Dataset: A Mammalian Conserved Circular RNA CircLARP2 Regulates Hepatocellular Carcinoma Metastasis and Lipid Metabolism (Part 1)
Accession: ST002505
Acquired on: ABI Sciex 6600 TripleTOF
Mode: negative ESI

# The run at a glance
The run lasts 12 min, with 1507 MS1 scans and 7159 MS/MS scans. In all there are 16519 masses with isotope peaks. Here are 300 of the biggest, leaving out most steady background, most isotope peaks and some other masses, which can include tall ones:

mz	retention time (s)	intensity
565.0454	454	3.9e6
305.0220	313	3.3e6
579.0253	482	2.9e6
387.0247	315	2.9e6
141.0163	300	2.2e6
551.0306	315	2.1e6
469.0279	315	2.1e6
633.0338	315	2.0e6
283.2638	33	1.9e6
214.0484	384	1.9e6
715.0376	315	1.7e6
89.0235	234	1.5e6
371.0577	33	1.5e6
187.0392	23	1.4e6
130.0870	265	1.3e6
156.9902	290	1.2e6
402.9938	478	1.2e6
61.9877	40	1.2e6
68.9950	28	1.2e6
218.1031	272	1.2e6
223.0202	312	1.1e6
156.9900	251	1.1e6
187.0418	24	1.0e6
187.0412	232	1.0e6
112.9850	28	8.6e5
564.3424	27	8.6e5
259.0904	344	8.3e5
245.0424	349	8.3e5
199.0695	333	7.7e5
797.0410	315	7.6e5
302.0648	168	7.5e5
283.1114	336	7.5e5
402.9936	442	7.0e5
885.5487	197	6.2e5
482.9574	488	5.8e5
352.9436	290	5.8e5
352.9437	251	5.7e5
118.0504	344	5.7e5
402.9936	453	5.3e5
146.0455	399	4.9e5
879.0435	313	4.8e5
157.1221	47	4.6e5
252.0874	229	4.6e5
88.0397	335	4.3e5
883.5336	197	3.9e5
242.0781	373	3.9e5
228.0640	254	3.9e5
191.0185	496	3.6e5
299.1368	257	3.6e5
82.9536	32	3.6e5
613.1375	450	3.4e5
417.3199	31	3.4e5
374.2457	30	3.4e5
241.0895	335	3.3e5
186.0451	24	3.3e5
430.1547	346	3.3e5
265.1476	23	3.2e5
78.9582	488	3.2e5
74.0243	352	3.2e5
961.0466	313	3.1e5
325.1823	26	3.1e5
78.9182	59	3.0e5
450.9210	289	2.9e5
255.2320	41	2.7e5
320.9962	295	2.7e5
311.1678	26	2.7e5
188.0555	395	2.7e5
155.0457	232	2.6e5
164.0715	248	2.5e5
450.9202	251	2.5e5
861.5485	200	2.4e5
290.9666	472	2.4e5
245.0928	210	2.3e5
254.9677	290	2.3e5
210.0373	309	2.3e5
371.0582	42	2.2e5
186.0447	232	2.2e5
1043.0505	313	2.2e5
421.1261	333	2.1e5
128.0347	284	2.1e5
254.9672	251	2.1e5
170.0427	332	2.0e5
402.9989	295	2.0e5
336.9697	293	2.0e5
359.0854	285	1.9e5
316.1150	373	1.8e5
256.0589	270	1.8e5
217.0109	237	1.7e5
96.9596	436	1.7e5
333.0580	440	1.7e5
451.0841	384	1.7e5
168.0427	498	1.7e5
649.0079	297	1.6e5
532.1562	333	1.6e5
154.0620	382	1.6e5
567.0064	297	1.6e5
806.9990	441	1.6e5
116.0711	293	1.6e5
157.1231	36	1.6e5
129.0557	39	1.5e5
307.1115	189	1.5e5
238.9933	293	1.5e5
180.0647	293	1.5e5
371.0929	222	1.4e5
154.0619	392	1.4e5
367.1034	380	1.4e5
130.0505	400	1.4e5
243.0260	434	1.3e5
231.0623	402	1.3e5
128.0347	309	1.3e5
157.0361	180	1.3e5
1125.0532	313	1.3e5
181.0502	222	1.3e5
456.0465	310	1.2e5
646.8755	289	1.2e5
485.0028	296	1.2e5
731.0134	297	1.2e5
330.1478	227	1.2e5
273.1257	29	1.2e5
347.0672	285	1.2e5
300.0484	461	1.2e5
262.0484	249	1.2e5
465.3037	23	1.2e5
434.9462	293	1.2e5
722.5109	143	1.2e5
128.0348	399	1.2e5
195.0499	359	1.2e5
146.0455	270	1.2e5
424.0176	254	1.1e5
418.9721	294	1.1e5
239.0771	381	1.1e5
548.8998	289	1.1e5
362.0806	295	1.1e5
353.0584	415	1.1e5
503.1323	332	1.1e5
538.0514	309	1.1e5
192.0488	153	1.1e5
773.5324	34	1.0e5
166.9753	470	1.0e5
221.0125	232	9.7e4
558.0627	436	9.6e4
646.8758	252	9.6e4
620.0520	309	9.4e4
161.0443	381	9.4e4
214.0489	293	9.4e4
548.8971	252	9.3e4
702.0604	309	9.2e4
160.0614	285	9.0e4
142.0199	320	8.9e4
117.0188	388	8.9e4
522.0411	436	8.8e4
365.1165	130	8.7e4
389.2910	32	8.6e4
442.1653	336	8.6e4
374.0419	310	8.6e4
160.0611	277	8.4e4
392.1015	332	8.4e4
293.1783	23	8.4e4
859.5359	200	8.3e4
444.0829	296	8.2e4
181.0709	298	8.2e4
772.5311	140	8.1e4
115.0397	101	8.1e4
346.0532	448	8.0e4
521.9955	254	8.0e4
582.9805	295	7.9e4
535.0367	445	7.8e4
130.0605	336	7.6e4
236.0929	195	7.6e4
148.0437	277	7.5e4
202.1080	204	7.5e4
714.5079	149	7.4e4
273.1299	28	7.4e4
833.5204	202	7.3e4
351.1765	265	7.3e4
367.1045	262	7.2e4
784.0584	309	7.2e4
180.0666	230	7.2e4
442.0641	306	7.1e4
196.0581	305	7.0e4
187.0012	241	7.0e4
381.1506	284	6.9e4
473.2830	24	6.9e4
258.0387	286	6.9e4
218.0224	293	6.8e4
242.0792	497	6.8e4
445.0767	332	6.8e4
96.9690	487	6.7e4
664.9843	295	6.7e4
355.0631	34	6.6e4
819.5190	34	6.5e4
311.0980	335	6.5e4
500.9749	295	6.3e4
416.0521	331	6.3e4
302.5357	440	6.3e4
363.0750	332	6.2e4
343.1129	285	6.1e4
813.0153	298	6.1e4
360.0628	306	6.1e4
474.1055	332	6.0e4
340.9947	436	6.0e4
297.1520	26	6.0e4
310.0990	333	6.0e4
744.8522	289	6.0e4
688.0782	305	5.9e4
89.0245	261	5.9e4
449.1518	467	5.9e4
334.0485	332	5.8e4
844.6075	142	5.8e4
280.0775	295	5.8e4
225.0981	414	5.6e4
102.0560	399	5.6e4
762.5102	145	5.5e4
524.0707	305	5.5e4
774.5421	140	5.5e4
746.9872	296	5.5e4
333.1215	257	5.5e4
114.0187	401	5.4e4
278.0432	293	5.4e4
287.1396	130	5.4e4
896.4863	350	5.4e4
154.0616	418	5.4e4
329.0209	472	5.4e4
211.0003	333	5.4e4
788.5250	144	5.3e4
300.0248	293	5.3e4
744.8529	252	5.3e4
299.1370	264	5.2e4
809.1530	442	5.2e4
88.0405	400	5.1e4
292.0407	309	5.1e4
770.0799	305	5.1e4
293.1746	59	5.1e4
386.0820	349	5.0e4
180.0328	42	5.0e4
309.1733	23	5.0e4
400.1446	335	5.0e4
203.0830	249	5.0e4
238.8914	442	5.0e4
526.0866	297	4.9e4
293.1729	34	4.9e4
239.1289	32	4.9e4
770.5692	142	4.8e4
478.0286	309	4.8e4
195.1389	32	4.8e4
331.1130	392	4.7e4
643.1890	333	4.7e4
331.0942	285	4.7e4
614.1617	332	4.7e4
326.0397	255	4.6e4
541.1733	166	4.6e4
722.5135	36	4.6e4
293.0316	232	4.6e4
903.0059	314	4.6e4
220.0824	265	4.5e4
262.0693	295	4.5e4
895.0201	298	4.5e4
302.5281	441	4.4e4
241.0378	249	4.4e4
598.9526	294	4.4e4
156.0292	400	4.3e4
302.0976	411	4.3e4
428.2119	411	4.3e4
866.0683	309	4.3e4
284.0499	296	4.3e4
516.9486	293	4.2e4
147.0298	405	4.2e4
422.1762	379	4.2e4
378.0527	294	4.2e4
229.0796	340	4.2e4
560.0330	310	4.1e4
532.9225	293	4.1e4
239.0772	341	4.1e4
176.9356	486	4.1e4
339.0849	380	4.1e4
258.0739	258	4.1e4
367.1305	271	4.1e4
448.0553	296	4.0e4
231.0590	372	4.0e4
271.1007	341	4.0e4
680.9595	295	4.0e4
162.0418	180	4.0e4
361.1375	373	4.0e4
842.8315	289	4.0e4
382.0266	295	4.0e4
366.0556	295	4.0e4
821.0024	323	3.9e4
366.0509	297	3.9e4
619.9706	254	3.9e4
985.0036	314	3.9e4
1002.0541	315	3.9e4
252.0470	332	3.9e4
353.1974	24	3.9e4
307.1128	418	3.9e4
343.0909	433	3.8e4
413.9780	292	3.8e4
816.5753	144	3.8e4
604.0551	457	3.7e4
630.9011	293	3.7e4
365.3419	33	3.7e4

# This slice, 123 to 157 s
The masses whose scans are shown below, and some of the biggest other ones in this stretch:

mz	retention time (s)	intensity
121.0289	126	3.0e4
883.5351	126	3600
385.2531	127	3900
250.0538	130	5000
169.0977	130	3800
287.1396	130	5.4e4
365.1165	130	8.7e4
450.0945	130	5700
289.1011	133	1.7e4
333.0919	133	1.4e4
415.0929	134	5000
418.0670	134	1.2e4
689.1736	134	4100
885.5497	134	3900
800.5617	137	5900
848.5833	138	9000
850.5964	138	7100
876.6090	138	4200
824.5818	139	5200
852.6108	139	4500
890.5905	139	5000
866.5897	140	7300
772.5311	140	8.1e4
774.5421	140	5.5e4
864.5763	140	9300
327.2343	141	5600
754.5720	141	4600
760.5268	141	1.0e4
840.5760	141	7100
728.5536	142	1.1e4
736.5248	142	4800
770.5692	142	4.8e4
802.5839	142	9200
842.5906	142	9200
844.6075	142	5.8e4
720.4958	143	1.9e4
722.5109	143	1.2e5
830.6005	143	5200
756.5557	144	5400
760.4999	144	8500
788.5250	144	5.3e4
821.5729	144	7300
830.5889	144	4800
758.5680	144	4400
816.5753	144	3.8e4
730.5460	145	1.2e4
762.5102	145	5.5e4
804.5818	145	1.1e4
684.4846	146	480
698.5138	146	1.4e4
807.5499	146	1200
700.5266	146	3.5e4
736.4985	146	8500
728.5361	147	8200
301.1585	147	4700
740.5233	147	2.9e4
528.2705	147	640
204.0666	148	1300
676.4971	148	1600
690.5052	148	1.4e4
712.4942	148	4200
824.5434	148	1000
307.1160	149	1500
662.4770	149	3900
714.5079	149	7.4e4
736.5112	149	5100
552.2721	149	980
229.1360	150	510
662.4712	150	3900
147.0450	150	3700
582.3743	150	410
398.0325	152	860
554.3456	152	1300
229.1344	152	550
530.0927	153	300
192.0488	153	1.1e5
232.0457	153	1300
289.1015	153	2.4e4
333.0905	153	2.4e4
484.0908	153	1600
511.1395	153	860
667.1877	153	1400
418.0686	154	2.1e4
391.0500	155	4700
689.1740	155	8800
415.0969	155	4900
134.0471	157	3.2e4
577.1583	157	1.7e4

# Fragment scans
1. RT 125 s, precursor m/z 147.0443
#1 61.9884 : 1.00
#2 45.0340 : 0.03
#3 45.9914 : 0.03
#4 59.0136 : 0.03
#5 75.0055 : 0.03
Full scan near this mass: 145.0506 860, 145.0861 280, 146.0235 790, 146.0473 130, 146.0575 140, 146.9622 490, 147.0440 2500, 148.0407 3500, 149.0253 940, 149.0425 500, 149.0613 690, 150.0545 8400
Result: Best ion formula, uncertain: C9H7O2-. A better scan would help confirm this. Much of the strong signal is not assigned to this ion.

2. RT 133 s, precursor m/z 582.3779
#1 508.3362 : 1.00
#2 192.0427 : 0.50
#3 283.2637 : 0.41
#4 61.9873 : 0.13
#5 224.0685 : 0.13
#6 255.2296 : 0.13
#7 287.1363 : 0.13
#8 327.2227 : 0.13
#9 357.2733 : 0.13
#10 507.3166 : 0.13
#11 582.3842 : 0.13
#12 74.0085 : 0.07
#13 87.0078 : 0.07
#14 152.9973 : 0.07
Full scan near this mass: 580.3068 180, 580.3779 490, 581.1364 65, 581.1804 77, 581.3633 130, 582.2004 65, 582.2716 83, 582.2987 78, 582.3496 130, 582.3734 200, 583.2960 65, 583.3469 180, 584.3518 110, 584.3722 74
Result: Best ion formula, uncertain: C28H57NO9P-. Estimated probability 0.89. Class: Glycerophospholipids. The spectrum may be mixed.
Fragment ions:
87.0078 = C3H3O3-
192.0427 = C6H11NO4P-
224.0685 = C7H15NO5P-
255.2296 = C16H31O2-
283.2637 = C18H35O2-
508.3362 = C25H51NO7P- (C3H6O2 lost)

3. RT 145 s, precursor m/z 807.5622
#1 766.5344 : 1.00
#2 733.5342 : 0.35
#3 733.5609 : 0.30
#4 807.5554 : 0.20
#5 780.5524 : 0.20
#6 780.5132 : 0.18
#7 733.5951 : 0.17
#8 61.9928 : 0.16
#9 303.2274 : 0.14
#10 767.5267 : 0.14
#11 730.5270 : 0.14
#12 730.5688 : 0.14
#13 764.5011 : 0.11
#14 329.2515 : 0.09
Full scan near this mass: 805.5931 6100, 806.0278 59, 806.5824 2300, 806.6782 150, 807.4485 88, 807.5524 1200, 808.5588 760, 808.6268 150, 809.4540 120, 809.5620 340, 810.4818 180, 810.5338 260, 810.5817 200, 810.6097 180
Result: Mass differences fit HCN to 780.5524, C2H2O3 to 733.5609.

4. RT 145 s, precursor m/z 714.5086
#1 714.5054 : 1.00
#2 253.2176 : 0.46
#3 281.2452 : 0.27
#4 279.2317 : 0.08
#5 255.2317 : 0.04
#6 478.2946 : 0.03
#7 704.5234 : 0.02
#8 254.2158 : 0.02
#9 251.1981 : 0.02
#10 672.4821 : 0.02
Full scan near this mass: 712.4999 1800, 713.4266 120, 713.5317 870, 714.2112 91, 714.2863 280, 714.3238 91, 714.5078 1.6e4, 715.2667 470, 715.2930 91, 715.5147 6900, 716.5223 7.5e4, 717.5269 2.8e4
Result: phosphatidylethanolamine; PE 16:1_18:1; C39H74NO8P; [M-H]-.
Fragment ions:
253.2176 = C16H29O2-
255.2317 = C16H31O2-
279.2317 = C18H31O2-
281.2452 = C18H33O2-
478.2946 = C23H45NO7P-
714.5054 = C39H73NO8P- precursor

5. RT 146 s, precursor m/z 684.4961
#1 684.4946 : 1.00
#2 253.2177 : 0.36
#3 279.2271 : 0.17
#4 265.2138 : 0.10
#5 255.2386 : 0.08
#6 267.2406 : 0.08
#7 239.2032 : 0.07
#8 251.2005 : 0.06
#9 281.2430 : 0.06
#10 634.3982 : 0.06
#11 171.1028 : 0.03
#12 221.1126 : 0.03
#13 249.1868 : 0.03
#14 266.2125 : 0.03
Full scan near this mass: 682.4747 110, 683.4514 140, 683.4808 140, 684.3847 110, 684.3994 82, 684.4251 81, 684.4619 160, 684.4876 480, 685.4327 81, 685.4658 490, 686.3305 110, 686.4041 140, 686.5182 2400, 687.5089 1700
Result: Best ion formula, uncertain: C38H71NO7P-.
Fragment ions:
171.1028 = C9H15O3-
249.1868 = C16H25O2-
251.2005 = C16H27O2-
253.2177 = C16H29O2-
265.2138 = C17H29O2-
266.2125 = C16H28NO2-
684.4946 = C38H71NO7P- precursor

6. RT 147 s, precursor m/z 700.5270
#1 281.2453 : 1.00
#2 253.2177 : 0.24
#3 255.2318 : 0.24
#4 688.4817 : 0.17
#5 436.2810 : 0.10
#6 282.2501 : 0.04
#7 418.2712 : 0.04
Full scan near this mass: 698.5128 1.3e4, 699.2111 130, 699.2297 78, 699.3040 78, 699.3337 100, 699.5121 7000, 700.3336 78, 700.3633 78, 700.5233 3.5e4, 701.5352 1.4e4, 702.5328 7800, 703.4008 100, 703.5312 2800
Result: Composition C39H75NO7P-; not identified further. Estimated probability 1.00. Class: Glycerophospholipids.
Fragment ions:
253.2177 = C16H29O2-
255.2318 = C16H31O2-
281.2453 = C18H33O2-
436.2810 = C21H43NO6P-

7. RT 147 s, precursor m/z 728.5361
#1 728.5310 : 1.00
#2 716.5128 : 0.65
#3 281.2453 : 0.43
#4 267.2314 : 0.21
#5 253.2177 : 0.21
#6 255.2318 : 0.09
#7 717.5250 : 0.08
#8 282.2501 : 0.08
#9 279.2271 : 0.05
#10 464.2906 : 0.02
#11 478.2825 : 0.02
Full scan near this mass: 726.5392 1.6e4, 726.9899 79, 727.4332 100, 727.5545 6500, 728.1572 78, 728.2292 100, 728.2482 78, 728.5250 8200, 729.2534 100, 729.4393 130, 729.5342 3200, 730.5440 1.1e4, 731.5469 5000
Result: Best ion formula, uncertain: C41H77NO7P-. What was isolated is the M+2 isotope of that ion. Estimated probability 0.51.

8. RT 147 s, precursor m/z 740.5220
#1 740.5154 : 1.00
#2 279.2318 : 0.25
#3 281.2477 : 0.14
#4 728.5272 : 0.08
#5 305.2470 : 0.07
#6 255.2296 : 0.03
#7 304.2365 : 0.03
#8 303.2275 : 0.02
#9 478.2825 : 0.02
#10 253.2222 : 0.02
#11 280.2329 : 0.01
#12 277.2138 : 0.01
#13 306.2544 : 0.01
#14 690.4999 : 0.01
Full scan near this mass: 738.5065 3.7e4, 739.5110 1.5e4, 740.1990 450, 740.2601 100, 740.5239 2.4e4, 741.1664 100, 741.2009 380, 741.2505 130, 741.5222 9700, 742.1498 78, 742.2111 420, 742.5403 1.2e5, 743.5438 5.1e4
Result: Composition C41H75NO8P-; not identified further. Estimated probability 1.00. Class: Glycerophospholipids.
Fragment ions:
255.2296 = C16H31O2-
277.2138 = C18H29O2-
279.2318 = C18H31O2-
281.2477 = C18H33O2-
305.2470 = C20H33O2-
740.5154 = C41H75NO8P- precursor

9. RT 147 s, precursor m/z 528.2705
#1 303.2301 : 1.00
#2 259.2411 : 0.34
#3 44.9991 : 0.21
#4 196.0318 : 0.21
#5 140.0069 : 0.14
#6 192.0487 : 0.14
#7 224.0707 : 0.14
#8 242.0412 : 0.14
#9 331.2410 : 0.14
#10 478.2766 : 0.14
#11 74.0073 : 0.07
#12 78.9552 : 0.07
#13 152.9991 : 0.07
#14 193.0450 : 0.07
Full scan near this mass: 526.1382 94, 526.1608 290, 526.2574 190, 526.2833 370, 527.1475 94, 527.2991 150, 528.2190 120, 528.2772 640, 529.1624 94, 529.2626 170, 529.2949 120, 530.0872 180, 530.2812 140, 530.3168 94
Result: Likely formula C24H46NO8P ([M+Na-2H]-, ion C24H44NNaO8P-). Estimated probability 0.88. Class: Glycerophospholipids. This ion alone may not settle the call.
Fragment ions:
44.9991 = CHO2-
224.0707 = C14H10NO2-

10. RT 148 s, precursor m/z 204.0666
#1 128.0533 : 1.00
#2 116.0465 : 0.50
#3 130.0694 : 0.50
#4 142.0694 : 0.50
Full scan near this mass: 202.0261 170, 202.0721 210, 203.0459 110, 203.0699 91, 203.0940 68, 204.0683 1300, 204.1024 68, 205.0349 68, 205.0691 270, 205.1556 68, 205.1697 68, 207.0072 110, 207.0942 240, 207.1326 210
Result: Composition C11H10NO3-; not identified further. A better scan would help confirm this. Much of the strong signal is not assigned to this ion.

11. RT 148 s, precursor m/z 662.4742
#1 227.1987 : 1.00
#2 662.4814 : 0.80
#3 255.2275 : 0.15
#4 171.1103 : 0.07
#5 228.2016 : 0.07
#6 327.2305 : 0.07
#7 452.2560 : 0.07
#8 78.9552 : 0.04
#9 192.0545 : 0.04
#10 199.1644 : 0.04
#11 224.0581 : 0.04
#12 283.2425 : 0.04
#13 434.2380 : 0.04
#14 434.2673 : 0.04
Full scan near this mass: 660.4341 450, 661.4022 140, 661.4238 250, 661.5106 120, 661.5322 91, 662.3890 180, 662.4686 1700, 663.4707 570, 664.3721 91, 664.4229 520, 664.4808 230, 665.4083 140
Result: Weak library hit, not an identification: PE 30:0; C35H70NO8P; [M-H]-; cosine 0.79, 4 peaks. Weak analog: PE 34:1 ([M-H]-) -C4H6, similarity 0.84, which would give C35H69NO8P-.

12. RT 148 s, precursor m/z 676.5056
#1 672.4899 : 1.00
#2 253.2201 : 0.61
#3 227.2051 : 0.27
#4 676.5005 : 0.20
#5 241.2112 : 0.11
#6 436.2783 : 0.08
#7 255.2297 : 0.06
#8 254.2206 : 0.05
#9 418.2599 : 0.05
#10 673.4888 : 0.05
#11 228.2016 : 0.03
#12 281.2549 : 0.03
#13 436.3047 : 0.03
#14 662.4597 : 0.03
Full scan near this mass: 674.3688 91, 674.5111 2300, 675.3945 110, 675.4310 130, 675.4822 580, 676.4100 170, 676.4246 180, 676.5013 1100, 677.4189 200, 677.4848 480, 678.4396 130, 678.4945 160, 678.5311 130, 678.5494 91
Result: Composition C40H71NO5P-; not identified further. This ion alone may not settle the call. Much of the strong signal is not assigned to this ion.

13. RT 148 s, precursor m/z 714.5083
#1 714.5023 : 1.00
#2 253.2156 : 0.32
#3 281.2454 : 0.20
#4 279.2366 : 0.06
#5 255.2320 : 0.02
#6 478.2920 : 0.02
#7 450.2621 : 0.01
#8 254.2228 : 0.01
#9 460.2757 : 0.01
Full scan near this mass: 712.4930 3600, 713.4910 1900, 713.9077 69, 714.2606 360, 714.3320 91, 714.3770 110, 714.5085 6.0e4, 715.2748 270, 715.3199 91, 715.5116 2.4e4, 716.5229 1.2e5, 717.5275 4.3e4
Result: Composition C39H73NO8P-; not identified further. Estimated probability 1.00. Class: Glycerophospholipids.
Fragment ions:
253.2156 = C16H29O2-
255.2320 = C16H31O2-
281.2454 = C18H33O2-
450.2621 = C21H41NO7P-
478.2920 = C23H45NO7P-
714.5023 = C39H73NO8P- precursor

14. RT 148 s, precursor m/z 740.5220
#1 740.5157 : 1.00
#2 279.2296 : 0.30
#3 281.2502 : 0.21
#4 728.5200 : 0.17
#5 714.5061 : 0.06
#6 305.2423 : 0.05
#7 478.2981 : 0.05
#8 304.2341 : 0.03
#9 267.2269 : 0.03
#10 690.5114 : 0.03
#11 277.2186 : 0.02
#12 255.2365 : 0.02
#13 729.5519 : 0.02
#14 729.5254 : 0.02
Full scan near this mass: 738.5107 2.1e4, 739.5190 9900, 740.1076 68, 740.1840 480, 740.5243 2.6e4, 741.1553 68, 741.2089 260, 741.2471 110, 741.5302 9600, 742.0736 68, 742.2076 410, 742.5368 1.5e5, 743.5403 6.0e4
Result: Lipid: PE 18:1_18:2 (C41H76NO8P, [M-H]-). Double-bond positions are not determined.
Fragment ions:
277.2186 = C18H29O2-
279.2296 = C18H31O2-
281.2502 = C18H33O2-
690.5114 = C37H73NO8P- (C4H2 lost)
714.5061 = C39H73NO8P- (C2H2 lost)
740.5157 = C41H75NO8P- precursor

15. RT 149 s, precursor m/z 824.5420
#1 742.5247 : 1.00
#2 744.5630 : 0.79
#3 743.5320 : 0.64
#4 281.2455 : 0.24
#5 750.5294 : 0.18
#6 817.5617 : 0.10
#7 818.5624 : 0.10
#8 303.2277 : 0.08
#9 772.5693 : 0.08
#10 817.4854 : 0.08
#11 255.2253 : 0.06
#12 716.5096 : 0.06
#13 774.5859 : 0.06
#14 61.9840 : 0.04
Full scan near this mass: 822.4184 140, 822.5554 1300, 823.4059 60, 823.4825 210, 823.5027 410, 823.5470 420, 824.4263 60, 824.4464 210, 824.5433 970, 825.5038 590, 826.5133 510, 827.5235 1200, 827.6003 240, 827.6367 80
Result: Best ion formula, uncertain: C43H80NNaO10P-. This ion alone may not settle the call.

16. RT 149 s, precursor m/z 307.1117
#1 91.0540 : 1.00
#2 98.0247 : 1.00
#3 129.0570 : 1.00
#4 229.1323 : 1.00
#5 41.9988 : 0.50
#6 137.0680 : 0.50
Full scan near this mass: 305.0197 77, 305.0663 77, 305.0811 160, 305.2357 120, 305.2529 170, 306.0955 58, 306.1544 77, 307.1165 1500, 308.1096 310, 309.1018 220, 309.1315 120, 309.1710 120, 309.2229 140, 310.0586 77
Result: Tentatively benzylpenilloic acid, CC1(C)SC(CNC(=O)Cc2ccccc2)NC1C(=O)O (C15H20N2O3S, [M-H]-). Estimated probability 0.70.
Fragment ions:
41.9988 = CNO-
91.0540 = C7H7-
98.0247 = C4H4NO2-
229.1323 = C14H17N2O- (CH2O2S lost)
Ranked candidates for C15H20N2O3S [M-H]-:
benzylpenilloic acid, CC1(C)SC(CNC(=O)Cc2ccccc2)NC1C(=O)O: 0.70
other: 0.30

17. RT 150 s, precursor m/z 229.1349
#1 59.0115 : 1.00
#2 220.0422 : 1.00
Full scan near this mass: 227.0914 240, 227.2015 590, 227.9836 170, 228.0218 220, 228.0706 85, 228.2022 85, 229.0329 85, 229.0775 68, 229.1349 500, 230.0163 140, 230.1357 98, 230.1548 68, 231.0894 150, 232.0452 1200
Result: Best ion formula, uncertain: C14H17N2O-. Possibly formed in the source. Much of the strong signal is not assigned to this ion.

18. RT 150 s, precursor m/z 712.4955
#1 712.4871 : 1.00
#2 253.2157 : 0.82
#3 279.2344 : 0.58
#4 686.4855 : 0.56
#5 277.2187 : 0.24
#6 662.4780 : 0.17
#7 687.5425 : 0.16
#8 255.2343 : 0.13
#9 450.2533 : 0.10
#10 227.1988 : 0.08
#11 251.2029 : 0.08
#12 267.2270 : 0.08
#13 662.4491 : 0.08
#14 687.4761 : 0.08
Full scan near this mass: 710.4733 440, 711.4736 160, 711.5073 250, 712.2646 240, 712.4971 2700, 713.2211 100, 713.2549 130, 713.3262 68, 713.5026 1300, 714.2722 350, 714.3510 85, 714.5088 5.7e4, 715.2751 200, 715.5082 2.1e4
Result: [M-H]- of PE 16:1_18:2, C39H72NO8P (rule-based lipid annotation). Chain lengths come from the fragments; sn-positions and double-bond positions are open.
Fragment ions:
227.1988 = C14H27O2-
251.2029 = C16H27O2-
253.2157 = C16H29O2-
255.2343 = C16H31O2-
277.2187 = C18H29O2-
279.2344 = C18H31O2-
662.4491 = C38H65NO6P-
662.4780 = C35H69NO8P- (C4H2 lost)
712.4871 = C39H71NO8P- precursor

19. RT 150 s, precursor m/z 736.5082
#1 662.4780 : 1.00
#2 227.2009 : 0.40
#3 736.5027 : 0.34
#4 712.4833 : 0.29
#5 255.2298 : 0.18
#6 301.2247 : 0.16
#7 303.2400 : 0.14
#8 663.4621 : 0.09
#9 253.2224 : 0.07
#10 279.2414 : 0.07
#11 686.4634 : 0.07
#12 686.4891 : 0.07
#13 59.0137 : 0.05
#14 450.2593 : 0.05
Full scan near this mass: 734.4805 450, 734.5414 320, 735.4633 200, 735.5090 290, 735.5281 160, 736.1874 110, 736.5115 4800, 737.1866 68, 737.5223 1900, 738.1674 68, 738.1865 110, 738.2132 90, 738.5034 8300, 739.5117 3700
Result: Level 3: PC 14:0_14:0 | C36H72NO8P | [M+CH3COO]-.
Fragment ions:
59.0137 = C2H3O2-
227.2009 = C14H27O2-
255.2298 = C16H31O2-
450.2593 = C21H41NO7P-
663.4621 = C35H68O9P- (C3H7NO lost)
736.5027 = C38H75NO10P- precursor

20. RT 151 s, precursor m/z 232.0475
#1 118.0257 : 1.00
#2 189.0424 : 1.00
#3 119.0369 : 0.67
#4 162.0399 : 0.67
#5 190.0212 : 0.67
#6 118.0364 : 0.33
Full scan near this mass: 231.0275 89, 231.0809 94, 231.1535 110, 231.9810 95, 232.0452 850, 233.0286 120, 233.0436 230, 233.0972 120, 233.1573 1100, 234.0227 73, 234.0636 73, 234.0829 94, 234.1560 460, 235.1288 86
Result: Best ion formula, uncertain: C9H6N5O3-. A better scan would help confirm this.

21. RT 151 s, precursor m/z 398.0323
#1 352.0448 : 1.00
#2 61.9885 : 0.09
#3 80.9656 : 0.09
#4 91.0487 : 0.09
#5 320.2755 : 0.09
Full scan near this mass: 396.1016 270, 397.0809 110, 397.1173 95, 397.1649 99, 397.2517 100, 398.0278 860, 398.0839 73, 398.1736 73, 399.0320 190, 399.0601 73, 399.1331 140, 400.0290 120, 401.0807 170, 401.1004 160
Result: Candidate ion formulas, none certain: C19H12NO7S- 0.19.

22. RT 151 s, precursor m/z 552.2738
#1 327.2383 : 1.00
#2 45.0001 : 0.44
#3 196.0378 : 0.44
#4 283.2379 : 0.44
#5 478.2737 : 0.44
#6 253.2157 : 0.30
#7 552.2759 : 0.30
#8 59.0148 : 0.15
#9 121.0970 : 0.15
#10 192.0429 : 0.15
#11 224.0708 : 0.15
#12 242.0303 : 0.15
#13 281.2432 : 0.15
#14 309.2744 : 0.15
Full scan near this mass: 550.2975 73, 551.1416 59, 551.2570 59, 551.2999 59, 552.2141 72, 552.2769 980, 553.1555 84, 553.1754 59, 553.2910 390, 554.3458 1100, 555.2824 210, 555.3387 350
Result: Mass differences fit C2H2O3 to 478.2737. Low-mass fragments fit 121.0970 C4H13N2O2-, 59.0148 C2H3O2-.

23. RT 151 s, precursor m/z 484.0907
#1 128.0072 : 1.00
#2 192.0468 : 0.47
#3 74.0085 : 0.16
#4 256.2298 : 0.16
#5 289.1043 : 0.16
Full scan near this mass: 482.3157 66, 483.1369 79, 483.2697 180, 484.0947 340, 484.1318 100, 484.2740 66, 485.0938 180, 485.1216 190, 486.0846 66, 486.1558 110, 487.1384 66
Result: Candidate ion formulas, none certain: C29H17ClF2NO2- 0.18. The spectrum may be mixed.

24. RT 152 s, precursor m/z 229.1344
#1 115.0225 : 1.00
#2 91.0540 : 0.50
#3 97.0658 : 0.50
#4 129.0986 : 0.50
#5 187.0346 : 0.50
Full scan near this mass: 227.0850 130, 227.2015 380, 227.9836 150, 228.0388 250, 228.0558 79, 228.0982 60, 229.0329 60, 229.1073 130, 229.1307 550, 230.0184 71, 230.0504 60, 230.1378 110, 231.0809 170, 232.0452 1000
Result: Best ion formula, uncertain: C14H17N2O-. Possibly formed in the source. Much of the strong signal is not assigned to this ion.

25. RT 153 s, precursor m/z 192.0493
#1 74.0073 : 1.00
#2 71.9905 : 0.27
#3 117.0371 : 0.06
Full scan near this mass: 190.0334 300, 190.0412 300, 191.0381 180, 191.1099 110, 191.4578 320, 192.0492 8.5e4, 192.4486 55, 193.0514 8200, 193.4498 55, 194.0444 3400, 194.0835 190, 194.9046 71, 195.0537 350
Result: Likely formula C10H11NOS ([M-H]-, ion C10H10NOS-). Estimated probability 0.97. Class: Benzene and substituted derivatives.
Fragment ions:
71.9905 = C2H2NS- (C8H8O lost)
74.0073 = C2H4NS- (C8H6O lost)
Ranked candidates for C10H11NOS [M-H]-:
N-ethanethioyl-2-phenylacetamide, CC(=S)NC(=O)Cc1ccccc1: 0.20
O=C(Cc1ccccc1)NC=CS (in silico): 0.10
other: 0.70

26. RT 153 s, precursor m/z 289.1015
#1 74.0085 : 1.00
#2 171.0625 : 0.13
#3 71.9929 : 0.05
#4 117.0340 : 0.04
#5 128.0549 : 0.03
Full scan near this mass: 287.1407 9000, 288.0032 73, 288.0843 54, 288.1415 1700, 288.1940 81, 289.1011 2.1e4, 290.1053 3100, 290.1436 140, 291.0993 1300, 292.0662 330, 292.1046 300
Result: Composition C15H17N2O2S-; not identified further. A better scan would help confirm this. Much of the strong signal is not assigned to this ion.

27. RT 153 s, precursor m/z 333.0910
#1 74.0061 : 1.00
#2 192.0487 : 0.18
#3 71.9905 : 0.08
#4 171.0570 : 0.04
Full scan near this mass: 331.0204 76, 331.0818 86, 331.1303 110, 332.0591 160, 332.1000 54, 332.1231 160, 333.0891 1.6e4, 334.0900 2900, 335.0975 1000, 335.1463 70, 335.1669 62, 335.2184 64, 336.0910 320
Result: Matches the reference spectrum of Penicillin G. Formula C16H18N2O4S, ion [M-H]-, structure CC1(C)SC2C(N=C(O)Cc3ccccc3)C(=O)N2C1C(=O)O. Isomers are not excluded. (Carboxylic acids and derivatives).
Fragment ions:
71.9905 = C2H2NS-
74.0061 = C2H4NS-
171.0570 = C10H7N2O- (C6H10O3S lost)
192.0487 = C10H10NOS- (C6H7NO3 lost)

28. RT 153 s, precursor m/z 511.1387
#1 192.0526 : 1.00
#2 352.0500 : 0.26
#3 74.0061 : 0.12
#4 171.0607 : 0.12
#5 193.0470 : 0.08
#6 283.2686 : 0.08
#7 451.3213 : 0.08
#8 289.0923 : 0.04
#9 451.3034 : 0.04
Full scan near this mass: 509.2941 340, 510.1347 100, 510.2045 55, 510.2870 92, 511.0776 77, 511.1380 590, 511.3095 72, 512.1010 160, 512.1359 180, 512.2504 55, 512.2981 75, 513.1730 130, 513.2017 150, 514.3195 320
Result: Candidate ion formulas, none certain: C22H27N2O10S- 0.12.

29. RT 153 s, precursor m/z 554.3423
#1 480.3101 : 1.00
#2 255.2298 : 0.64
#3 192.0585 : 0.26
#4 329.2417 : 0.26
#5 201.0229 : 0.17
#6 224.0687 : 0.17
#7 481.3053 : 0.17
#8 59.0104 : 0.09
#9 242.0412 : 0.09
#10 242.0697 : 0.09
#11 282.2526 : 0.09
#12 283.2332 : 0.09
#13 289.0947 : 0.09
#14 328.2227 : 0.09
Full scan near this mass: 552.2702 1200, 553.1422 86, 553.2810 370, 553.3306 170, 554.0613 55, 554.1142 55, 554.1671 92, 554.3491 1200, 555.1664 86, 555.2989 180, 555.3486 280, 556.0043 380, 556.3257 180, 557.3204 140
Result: Best ion formula, uncertain: C26H53NO9P-. Estimated probability 0.68.
Fragment ions:
224.0687 = C7H15NO5P-
242.0412 = C6H13NO7P-
255.2298 = C16H31O2-
328.2227 = C14H35NO5P-
480.3101 = C23H47NO7P- (C3H6O2 lost)

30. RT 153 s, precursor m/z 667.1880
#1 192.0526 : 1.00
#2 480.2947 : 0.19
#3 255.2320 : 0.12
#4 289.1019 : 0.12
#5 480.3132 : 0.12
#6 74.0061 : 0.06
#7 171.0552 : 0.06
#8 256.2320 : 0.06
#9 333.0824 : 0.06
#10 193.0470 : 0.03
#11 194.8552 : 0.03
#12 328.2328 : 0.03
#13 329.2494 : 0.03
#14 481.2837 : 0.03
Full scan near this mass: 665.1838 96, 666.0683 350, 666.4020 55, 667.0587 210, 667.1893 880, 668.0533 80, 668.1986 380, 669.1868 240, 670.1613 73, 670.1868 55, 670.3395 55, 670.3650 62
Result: Composition C32H35N4O8S2-; not identified further. A better scan would help confirm this. Estimated probability 0.96.
Fragment ions:
74.0061 = C2H4NS-
192.0526 = C7H14NOS2-

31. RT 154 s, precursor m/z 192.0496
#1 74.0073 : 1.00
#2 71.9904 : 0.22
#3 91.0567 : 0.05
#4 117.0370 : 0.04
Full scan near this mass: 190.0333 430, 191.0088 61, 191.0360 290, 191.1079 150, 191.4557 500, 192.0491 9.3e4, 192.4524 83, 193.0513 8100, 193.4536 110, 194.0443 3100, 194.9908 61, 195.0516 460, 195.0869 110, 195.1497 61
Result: Likely formula C10H11NOS ([M-H]-, ion C10H10NOS-). Estimated probability 0.90. Class: Benzene and substituted derivatives. A better scan would help confirm this.
Fragment ions:
71.9904 = C2H2NS- (C8H8O lost)
74.0073 = C2H4NS- (C8H6O lost)
Ranked candidates for C10H11NOS [M-H]-:
N-ethanethioyl-2-phenylacetamide, CC(=S)NC(=O)Cc1ccccc1: 0.18
O=C(Cc1ccccc1)NC=CS (in silico): 0.09
other: 0.73

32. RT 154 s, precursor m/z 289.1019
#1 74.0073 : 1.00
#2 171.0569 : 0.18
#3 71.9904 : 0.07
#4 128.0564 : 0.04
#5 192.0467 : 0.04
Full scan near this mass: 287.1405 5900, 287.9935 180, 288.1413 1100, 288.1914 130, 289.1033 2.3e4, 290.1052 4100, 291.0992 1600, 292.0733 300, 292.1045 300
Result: Likely formula C15H18N2O2S ([M-H]-, ion C15H17N2O2S-). Estimated probability 0.99.
Fragment ions:
71.9904 = C2H2NS-
74.0073 = C2H4NS-
171.0569 = C10H7N2O- (C5H10OS lost)
Ranked candidates for C15H18N2O2S [M-H]-:
CC1(C)CN2C(=O)C(NC(=O)Cc3ccccc3)C2S1 (in silico): 0.20
other: 0.80

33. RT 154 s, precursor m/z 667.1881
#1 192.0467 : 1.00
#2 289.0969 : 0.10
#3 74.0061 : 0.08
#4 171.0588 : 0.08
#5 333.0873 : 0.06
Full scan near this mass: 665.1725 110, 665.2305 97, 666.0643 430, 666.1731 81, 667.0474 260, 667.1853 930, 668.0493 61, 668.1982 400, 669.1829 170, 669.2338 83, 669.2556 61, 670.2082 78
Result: Composition C32H35N4O8S2-; not identified further. Estimated probability 0.98. Class: Peptidomimetics.
Fragment ions:
74.0061 = C2H4NS-
171.0588 = C7H11N2OS-

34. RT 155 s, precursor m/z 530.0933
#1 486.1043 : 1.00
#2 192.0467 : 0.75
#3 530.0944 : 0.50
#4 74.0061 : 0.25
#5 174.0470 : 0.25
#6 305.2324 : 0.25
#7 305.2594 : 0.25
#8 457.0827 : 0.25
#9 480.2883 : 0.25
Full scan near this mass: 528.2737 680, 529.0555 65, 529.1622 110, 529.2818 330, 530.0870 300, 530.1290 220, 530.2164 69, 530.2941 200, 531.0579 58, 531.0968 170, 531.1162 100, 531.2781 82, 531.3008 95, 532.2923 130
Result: Mass differences fit CO2 to 486.1043. Candidate ion formulas, none certain: C21H24NO13S- 0.21.

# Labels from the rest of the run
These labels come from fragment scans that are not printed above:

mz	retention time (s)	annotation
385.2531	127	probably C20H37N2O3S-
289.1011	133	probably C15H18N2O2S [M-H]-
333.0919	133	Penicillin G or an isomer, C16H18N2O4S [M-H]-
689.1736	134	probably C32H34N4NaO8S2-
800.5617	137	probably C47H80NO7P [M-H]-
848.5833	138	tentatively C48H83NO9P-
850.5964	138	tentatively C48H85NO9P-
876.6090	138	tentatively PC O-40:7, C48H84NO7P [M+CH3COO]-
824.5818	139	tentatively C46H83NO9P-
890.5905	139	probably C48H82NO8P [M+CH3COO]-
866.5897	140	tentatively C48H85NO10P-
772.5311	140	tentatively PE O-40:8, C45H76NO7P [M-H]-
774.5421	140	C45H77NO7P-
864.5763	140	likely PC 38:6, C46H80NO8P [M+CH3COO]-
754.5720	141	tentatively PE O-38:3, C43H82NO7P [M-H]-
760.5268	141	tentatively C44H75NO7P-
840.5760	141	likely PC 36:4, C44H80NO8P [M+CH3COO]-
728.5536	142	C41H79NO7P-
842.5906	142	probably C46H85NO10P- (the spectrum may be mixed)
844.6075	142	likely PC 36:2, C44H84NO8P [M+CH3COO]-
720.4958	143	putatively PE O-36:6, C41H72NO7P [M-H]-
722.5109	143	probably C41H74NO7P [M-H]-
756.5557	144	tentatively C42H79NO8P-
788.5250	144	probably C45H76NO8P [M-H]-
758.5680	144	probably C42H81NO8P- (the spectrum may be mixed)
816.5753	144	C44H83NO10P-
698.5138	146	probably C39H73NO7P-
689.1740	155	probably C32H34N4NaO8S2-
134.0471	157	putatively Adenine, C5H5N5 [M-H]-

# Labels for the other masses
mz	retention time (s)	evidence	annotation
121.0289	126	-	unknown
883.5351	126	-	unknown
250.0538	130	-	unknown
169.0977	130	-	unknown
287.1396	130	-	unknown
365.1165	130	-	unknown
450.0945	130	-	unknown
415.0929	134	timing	probably [M-H+CH3COONa]- of the molecule that gives 333.0919 (Penicillin G or an isomer)
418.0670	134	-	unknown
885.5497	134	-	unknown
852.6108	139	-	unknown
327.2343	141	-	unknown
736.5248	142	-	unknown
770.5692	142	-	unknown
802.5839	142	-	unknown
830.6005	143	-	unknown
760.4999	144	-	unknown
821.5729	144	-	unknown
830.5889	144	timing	probably [M+HCOO]- of the molecule that gives 844.6075 (likely PC 36:2)
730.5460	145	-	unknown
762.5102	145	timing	probably [M+Na-2H]- of the molecule that gives 740.5233 (PE 18:1_18:2)
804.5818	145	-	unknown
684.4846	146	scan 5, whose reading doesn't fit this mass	unknown
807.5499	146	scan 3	unknown
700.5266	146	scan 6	C39H75NO7P-
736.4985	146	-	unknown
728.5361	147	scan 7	perhaps an isotope peak of C41H77NO7P-
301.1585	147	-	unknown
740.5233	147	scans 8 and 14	PE 18:1_18:2, C41H76NO8P [M-H]-
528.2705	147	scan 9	probably C24H46NO8P [M+Na-2H]-
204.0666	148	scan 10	probably C11H10NO3- (the spectrum may be mixed)
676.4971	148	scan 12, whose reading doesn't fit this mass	unknown
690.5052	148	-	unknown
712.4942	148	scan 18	PE 16:1_18:2, C39H72NO8P [M-H]-
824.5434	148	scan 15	tentatively C43H80NNaO10P-
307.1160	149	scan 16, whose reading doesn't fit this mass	unknown
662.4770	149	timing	probably an in-source fragment of the molecule that gives 736.5112 (PC 14:0_14:0)
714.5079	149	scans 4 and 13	PE 16:1_18:1, C39H74NO8P [M-H]-
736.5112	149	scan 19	PC 14:0_14:0, C36H72NO8P [M+CH3COO]-
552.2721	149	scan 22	unknown
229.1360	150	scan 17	tentatively C14H17N2O- (the spectrum may be mixed)
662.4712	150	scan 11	unknown
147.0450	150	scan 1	tentatively C9H7O2- (the spectrum may be mixed)
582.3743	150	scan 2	tentatively C28H57NO9P- (the spectrum may be mixed)
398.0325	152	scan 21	unknown
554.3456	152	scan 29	tentatively C26H53NO9P-
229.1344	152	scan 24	tentatively C14H17N2O- (the spectrum may be mixed)
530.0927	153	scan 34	unknown
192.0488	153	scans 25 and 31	probably C10H11NOS [M-H]-
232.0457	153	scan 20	tentatively C9H6N5O3-
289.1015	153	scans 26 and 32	probably C15H18N2O2S [M-H]-
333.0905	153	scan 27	putatively Penicillin G, C16H18N2O4S [M-H]-
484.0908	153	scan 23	unknown
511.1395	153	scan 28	unknown
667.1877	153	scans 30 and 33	probably C32H35N4O8S2-
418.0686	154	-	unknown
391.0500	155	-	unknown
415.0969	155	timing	probably [M-H+CH3COONa]- of the molecule that gives 333.0905 (putatively Penicillin G)
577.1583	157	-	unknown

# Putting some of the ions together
- At 133 s, 2 masses probably come from one molecule, Penicillin G or an isomer (C16H18N2O4S): 333.0919 [M-H]- and 415.0929 [M-H+CH3COONa]-.
- At 142 s, 2 masses probably come from one molecule, likely PC 36:2 (C44H84NO8P): 844.6075 [M+CH3COO]- and 830.5889 [M+HCOO]-.
- At 147 s, 2 masses probably come from one molecule, PE 18:1_18:2 (C41H76NO8P): 740.5233 [M-H]- and 762.5102 [M+Na-2H]-.
- At 149 s, 2 masses probably come from one molecule, PC 14:0_14:0 (C36H72NO8P): 736.5112 [M+CH3COO]- and 662.4770 fragment.
- At 153 s, 2 masses probably come from one molecule, putatively Penicillin G (C16H18N2O4S): 333.0905 [M-H]- and 415.0969 [M-H+CH3COONa]-.